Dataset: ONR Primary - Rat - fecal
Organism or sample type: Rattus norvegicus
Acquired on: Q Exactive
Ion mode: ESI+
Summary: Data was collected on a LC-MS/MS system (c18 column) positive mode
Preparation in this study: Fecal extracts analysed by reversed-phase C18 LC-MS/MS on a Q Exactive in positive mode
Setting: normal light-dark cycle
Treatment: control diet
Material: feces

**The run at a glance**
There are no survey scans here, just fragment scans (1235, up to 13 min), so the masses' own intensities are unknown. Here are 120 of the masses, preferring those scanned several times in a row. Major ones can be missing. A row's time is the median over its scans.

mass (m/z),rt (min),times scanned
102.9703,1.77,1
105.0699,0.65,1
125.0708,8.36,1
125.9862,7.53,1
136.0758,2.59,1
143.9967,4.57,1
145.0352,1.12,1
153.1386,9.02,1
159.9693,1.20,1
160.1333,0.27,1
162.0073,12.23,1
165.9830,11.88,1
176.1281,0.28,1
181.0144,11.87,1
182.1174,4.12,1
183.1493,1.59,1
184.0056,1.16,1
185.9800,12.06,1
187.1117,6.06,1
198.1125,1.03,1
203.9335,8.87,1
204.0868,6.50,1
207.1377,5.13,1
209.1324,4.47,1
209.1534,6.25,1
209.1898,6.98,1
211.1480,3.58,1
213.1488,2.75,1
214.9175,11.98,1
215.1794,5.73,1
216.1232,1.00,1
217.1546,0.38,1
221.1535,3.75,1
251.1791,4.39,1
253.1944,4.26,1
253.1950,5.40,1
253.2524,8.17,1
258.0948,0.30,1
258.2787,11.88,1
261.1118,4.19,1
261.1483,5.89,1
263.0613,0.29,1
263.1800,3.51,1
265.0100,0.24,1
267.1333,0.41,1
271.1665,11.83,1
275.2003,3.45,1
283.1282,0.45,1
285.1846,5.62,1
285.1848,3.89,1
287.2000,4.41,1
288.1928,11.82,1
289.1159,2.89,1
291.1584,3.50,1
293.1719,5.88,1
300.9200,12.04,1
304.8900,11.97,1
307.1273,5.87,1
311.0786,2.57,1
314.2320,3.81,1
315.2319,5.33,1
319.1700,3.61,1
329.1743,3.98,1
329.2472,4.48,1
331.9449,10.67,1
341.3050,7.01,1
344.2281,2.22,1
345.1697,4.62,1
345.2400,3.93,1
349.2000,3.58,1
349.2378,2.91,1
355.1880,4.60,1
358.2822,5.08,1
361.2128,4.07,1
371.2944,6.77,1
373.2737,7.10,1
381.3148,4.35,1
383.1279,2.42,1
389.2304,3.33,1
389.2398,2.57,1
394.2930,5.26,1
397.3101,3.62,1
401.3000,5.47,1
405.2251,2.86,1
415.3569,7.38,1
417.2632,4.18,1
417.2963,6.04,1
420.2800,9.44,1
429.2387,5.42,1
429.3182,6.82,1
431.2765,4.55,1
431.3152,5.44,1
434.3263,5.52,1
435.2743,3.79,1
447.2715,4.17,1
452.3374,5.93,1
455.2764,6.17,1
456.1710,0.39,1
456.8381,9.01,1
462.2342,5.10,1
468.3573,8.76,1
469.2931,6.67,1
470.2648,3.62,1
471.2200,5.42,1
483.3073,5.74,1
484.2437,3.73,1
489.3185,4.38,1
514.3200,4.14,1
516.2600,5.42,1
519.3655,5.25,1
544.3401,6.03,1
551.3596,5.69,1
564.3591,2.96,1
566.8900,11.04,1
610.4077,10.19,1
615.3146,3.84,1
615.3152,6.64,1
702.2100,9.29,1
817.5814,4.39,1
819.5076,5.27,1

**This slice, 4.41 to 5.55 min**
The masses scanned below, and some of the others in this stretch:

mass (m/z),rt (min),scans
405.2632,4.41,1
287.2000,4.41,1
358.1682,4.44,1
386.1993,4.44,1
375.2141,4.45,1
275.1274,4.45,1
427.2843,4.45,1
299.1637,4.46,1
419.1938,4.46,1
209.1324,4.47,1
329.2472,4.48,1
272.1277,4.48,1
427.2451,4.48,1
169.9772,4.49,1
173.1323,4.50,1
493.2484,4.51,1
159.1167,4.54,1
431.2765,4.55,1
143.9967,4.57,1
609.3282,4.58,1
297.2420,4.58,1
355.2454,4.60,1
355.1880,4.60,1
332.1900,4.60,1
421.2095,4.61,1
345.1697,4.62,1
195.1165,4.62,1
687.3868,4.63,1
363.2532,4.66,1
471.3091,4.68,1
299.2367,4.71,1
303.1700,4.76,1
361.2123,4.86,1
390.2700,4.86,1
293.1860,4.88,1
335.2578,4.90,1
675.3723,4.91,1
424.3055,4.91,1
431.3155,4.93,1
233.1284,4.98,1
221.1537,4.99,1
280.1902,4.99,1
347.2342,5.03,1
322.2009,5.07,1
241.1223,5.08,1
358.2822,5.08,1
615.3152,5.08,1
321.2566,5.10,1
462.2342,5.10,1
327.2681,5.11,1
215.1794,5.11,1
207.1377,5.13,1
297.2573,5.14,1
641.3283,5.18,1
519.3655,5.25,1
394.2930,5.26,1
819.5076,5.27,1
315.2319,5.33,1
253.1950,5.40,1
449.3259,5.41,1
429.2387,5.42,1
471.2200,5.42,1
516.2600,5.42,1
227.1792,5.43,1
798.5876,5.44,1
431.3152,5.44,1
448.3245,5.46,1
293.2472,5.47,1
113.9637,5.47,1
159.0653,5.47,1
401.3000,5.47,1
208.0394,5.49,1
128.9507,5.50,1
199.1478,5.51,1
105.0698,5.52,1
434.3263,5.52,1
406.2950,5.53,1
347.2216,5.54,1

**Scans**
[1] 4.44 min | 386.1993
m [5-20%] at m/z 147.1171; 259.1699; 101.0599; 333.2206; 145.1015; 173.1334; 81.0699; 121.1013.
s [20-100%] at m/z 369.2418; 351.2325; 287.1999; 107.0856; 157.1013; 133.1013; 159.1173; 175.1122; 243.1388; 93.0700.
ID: Small ions: 159.1173 C12H15+, 157.1013 C12H13+, 133.1013 C10H13+, 107.0856 C8H11+, 93.0700 C7H9+. No formula scored well. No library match.

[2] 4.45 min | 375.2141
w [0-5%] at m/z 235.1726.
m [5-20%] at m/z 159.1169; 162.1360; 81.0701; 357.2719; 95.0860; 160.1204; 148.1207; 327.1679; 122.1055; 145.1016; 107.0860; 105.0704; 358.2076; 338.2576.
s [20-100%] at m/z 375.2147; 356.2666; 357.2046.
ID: Mass differences fit H2O to 357.2046. Likely formula C20H32O5 ([M+Na]+, ion C20H32NaO5+).

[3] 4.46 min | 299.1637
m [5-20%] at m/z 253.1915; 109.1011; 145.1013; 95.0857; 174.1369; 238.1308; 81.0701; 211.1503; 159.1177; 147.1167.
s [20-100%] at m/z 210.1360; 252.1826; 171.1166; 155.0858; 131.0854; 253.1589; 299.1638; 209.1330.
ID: Mass differences fit CH2O2 to 253.1589. The ion is C19H23O3+. This scan alone may not settle the call.

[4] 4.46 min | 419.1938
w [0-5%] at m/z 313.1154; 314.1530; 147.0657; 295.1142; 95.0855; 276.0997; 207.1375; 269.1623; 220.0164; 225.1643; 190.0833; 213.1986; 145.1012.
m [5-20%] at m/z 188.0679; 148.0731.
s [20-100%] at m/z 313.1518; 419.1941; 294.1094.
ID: Ion formula probably C23H28N2NaO4+.

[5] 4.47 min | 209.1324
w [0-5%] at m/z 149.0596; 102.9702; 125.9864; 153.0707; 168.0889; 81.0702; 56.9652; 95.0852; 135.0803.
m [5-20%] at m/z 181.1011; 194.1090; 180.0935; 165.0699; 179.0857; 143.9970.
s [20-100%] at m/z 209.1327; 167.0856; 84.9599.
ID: Mass differences fit C2H4 to 181.1011, C3H6 to 167.0856. Ion formula probably C16H17+.

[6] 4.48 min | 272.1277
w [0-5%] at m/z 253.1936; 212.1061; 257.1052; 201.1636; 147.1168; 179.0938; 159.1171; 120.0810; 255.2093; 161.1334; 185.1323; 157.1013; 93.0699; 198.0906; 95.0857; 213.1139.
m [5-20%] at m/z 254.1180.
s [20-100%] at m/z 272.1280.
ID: Mass differences fit H2O to 254.1180, C2H4O2 to 212.1061. Likely formula C16H17NO3 ([M+H]+, ion C16H18NO3+).

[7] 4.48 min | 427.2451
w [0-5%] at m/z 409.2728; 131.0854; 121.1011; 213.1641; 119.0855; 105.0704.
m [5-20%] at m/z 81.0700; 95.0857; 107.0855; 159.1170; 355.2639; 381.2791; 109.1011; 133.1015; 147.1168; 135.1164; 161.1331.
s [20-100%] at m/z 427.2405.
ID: Small ions: 159.1170 C12H15+, 109.1011 C8H13+, 107.0855 C8H11+, 95.0857 C7H11+, 81.0700 C6H9+. Formula candidates: C19H40O8P+, score 0.24. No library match. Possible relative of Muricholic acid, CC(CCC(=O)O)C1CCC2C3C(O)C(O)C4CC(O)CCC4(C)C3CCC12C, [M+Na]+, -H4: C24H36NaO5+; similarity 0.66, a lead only.

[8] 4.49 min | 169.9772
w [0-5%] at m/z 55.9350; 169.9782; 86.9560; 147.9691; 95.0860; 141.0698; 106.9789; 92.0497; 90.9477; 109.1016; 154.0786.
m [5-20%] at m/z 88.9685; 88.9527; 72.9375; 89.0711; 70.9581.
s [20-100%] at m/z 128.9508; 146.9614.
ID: Reads as inorganic or metal-containing ion.

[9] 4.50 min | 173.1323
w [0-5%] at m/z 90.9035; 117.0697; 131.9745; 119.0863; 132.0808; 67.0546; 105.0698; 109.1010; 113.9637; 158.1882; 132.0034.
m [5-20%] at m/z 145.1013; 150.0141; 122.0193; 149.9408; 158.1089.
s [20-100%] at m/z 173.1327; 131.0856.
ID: Mass differences fit C2H4 to 145.1013, C3H6 to 131.0856, C4H8 to 117.0697. The ion is C13H17+. This scan alone may not settle the call.
Ranked candidates: 1,4,4-trimethyl-2,3-dihydronaphthalen-1-ol, CC1(C)CCC(C)(O)c2ccccc21 as [M+H-H2O]+, p=0.16 | 1,1,6-Trimethyl-1,2-dihydronaphthalene, Cc1ccc2c(c1)C=CCC2(C)C as [M+H]+, p=0.05 | 2-(5,6,7,8-tetrahydronaphthalen-2-yl)propan-2-ol, CC(C)(O)c1ccc2c(c1)CCCC2 as [M+H-H2O]+, p=0.04 | something else, p=0.75

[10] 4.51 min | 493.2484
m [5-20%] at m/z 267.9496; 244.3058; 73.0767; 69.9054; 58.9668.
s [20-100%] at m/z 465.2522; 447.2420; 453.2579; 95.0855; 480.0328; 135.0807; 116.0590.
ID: Mass differences fit CH2O2 to 447.2420. Small ions: 135.0807 C9H11O+, 95.0855 C7H11+, 73.0767 C3H9N2+. Formula candidates: C32H33N2O3+, score 0.84. If right, neutral C32H32N2O3, [M+H]+. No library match.

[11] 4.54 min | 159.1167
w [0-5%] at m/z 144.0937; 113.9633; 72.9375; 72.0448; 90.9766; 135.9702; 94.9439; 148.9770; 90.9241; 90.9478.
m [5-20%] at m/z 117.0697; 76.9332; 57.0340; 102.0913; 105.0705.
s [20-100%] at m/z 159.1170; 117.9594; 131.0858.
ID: Mass differences fit C2H4 to 131.0858, C3H6 to 117.0697. The ion is C12H15+. This scan alone may not settle the call.

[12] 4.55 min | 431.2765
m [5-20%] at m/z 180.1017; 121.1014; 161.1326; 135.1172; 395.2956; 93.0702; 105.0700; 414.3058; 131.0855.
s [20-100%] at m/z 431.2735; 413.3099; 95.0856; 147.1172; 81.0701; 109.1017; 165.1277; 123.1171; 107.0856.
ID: Small ions: 165.1277 C11H17O+, 147.1172 C11H15+, 109.1017 C8H13+, 95.0856 C7H11+, 81.0701 C6H9+. No formula scored well. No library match.

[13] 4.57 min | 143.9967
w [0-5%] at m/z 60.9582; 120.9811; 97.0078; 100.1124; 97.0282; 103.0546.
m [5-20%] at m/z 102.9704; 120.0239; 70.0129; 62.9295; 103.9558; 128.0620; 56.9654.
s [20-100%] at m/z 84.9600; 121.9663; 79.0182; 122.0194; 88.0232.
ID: Reads as inorganic or metal-containing ion. This scan alone may not settle the call.

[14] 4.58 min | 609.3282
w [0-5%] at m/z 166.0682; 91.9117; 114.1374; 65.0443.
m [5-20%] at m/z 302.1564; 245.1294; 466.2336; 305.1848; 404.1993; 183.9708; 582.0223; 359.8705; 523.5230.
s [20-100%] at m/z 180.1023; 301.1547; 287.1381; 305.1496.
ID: Likely formula C33H44N4O7 ([M+H]+, ion C33H45N4O7+). Likely class: Tetrapyrroles and derivatives.

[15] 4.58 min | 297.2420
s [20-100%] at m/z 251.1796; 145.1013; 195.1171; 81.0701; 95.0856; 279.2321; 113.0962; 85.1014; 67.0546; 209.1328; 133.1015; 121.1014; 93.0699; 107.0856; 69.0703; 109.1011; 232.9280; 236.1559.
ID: Mass differences fit H2O to 279.2321. The ion is C18H33O3+.

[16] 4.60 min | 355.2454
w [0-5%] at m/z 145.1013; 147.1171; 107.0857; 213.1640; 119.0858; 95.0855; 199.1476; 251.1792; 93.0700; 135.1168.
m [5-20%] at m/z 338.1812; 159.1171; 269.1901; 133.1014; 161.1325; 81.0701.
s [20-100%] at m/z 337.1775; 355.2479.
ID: Small ions: 161.1325 C12H17+, 159.1171 C12H15+, 133.1014 C10H13+, 81.0701 C6H9+. No formula scored well. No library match.

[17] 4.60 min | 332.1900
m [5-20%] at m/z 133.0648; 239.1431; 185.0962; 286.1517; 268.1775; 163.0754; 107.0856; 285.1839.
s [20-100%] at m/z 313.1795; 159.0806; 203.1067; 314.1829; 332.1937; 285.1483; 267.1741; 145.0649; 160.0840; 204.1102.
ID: Reads as calcium adduct ion (CaC18H30NO2+).

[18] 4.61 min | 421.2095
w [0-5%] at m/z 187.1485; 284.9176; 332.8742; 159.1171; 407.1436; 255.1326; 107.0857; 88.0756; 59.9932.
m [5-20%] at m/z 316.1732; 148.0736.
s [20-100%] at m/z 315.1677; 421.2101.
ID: Likely formula C23H30N2O4 ([M+Na]+, ion C23H30N2NaO4+).

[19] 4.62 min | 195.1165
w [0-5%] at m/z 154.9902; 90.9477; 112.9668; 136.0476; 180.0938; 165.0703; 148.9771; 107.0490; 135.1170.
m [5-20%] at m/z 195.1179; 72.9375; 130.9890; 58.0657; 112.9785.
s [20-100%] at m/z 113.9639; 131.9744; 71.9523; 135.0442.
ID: Ion formula probably C15H15+. This ion alone may not settle the call. Some main peaks are unassigned, so the spectrum may be mixed.

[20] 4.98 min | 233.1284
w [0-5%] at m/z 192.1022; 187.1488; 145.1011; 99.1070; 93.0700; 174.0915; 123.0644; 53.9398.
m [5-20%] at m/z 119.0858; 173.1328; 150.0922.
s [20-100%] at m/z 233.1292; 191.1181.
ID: Ion formula probably C13H17N2O2+.

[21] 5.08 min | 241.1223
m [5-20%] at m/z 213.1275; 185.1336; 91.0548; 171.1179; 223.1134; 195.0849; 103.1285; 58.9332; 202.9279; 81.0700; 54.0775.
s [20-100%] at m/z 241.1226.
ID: Mass differences fit CO to 213.1275. Ion formula probably C16H17O2+.
Ranked candidates for C16H16O2 [M+H]+: CC(=O)C1C=CC=CC1(C=O)C1C=CC=CC=C1, p=0.09 | 2-cyclohexylnaphthalene-1,4-dione, O=C1C=C(C2CCCCC2)C(=O)c2ccccc21, p=0.05 | O=C1C2CC3C(=C4C5CC6C(=O)C5CC46)C2CC13, p=0.04 | something else, p=0.82

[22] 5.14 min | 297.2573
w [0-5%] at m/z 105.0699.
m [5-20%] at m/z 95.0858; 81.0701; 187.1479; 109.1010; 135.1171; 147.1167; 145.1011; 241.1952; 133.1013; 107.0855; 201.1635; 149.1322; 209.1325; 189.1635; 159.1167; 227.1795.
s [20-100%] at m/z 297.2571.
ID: The ion is C22H33+.
Ranked candidates for C22H36O2 [M+H-2H2O]+: Ganaxolone, CC(=O)C1CCC2C3CCC4CC(C)(O)CCC4(C)C3CCC12C, p=0.18 | something else, p=0.82

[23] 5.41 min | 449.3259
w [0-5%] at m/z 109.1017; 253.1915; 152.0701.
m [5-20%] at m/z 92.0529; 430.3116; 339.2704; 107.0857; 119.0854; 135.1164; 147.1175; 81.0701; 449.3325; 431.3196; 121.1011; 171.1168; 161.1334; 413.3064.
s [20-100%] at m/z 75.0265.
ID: Ion formula probably C27H45O5+. This ion alone may not settle the call. Some main peaks are unassigned, so the spectrum may be mixed.

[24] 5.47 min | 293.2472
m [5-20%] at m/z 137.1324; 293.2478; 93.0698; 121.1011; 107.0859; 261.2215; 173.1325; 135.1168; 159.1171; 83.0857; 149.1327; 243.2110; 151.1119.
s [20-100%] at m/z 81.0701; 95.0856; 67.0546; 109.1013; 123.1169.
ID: Mass differences fit CH4O to 261.2215. Tentatively the lipid FA 18:3 methyl ester (C19H32O2, [M+H]+).

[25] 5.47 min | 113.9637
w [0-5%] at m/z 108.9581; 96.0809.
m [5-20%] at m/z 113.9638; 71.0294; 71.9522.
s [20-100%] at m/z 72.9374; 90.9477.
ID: Reads as iron adduct ion (FeC2H4NO+).

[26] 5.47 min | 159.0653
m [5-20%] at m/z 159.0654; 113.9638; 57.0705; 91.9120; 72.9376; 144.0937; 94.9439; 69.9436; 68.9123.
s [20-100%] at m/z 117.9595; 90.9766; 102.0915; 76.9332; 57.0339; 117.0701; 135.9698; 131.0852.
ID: Reads as inorganic or metal-containing ion. This scan alone may not settle the call.

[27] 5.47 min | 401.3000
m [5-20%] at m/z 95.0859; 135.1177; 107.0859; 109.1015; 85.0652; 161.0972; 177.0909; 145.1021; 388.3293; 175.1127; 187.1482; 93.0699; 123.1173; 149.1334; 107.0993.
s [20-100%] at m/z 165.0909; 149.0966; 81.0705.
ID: Small ions: 149.0966 C10H13O+, 135.1177 C10H15+, 107.0859 C8H11+, 95.0859 C7H11+, 81.0705 C6H9+. Formula candidates: C21H41N2O5+, score 0.20. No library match.

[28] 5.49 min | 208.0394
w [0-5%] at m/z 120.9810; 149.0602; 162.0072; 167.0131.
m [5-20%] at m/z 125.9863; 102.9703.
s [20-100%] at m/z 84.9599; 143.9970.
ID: Reads as calcium adduct ion (CaC7H10N3O2+).

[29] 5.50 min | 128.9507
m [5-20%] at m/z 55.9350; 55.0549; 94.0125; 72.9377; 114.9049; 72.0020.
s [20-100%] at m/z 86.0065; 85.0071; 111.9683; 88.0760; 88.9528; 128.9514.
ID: Reads as inorganic or metal-containing ion. This scan alone may not settle the call.

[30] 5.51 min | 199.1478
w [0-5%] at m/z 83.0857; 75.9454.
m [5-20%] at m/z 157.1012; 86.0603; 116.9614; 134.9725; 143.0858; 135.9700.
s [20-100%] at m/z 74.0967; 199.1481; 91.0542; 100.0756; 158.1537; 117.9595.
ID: Mass differences fit C3H6 to 157.1012. Ion formula probably C15H19+.

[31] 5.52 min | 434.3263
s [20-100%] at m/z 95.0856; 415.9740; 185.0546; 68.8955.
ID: Ion formula probably C26H44NO4+.

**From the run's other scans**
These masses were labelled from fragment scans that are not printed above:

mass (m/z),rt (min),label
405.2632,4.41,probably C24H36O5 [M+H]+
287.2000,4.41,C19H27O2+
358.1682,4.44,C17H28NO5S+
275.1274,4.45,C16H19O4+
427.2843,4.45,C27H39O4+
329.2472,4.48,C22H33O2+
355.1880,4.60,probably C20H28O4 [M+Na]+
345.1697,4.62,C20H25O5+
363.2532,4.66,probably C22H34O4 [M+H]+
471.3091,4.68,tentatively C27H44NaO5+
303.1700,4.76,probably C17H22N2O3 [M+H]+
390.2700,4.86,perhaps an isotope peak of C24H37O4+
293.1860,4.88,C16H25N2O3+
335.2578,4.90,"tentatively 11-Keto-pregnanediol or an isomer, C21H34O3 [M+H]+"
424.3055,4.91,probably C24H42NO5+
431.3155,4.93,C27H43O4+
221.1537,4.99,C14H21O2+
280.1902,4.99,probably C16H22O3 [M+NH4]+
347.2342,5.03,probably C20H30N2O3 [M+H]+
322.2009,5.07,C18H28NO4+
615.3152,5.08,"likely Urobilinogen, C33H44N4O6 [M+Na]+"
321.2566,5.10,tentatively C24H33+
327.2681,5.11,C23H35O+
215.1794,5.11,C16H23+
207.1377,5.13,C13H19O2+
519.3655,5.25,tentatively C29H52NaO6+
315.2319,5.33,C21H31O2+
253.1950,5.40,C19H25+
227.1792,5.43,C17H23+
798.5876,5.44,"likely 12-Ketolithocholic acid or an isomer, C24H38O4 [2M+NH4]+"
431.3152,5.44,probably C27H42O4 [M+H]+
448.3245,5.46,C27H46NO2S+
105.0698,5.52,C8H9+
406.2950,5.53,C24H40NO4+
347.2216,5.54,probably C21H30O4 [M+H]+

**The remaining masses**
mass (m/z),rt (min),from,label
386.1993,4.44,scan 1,unassigned
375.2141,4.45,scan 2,probably C20H32O5 [M+Na]+
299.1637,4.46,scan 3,probably C19H23O3+
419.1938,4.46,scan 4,tentatively C23H28N2NaO4+
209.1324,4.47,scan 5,tentatively C16H17+
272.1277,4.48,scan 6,probably C16H17NO3 [M+H]+
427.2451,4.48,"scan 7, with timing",probably [M+Na]+ of the molecule that gives 405.2632 (C24H36O5)
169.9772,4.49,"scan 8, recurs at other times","probably an inorganic or metal-containing ion (perhaps background, or a peak's tail)"
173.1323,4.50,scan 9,probably C13H17+
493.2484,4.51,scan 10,unassigned
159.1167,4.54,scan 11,probably C12H15+
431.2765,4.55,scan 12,unassigned
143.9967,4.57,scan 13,probably an inorganic or metal-containing ion
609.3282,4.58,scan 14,probably C33H44N4O7 [M+H]+
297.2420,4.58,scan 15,C18H33O3+
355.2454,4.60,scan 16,unassigned
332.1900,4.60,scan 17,probably a calcium adduct ion
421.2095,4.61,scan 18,probably C23H30N2O4 [M+Na]+
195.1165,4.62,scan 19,tentatively C15H15+ (the spectrum may be mixed)
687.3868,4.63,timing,probably [2M+Na]+ of the molecule that gives 355.1880 (C20H28O4)
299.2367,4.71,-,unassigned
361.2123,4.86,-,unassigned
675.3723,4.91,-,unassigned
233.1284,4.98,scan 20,tentatively C13H17N2O2+
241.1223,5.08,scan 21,tentatively C16H17O2+
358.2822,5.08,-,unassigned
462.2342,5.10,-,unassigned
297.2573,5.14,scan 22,C22H33+
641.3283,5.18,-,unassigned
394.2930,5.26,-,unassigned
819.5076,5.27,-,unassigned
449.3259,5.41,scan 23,tentatively C27H45O5+ (the spectrum may be mixed)
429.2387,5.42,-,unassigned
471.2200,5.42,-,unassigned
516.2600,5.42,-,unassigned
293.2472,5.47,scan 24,"tentatively FA 18:3 methyl ester, C19H32O2 [M+H]+"
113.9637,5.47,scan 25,probably an iron adduct ion
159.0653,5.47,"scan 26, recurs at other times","probably an inorganic or metal-containing ion (perhaps background, or a peak's tail)"
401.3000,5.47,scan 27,unassigned
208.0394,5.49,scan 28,probably a calcium adduct ion
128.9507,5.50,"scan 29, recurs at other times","probably an inorganic or metal-containing ion (perhaps background, or a peak's tail)"
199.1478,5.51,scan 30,tentatively C15H19+
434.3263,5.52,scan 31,tentatively C26H44NO4+

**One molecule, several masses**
- At 4.41 min, 2 masses probably come from one molecule, C24H36O5: 405.2632 [M+H]+ and 427.2451 [M+Na]+.
- At 4.60 min, 2 masses probably come from one molecule, C20H28O4: 355.1880 [M+Na]+ and 687.3868 [2M+Na]+.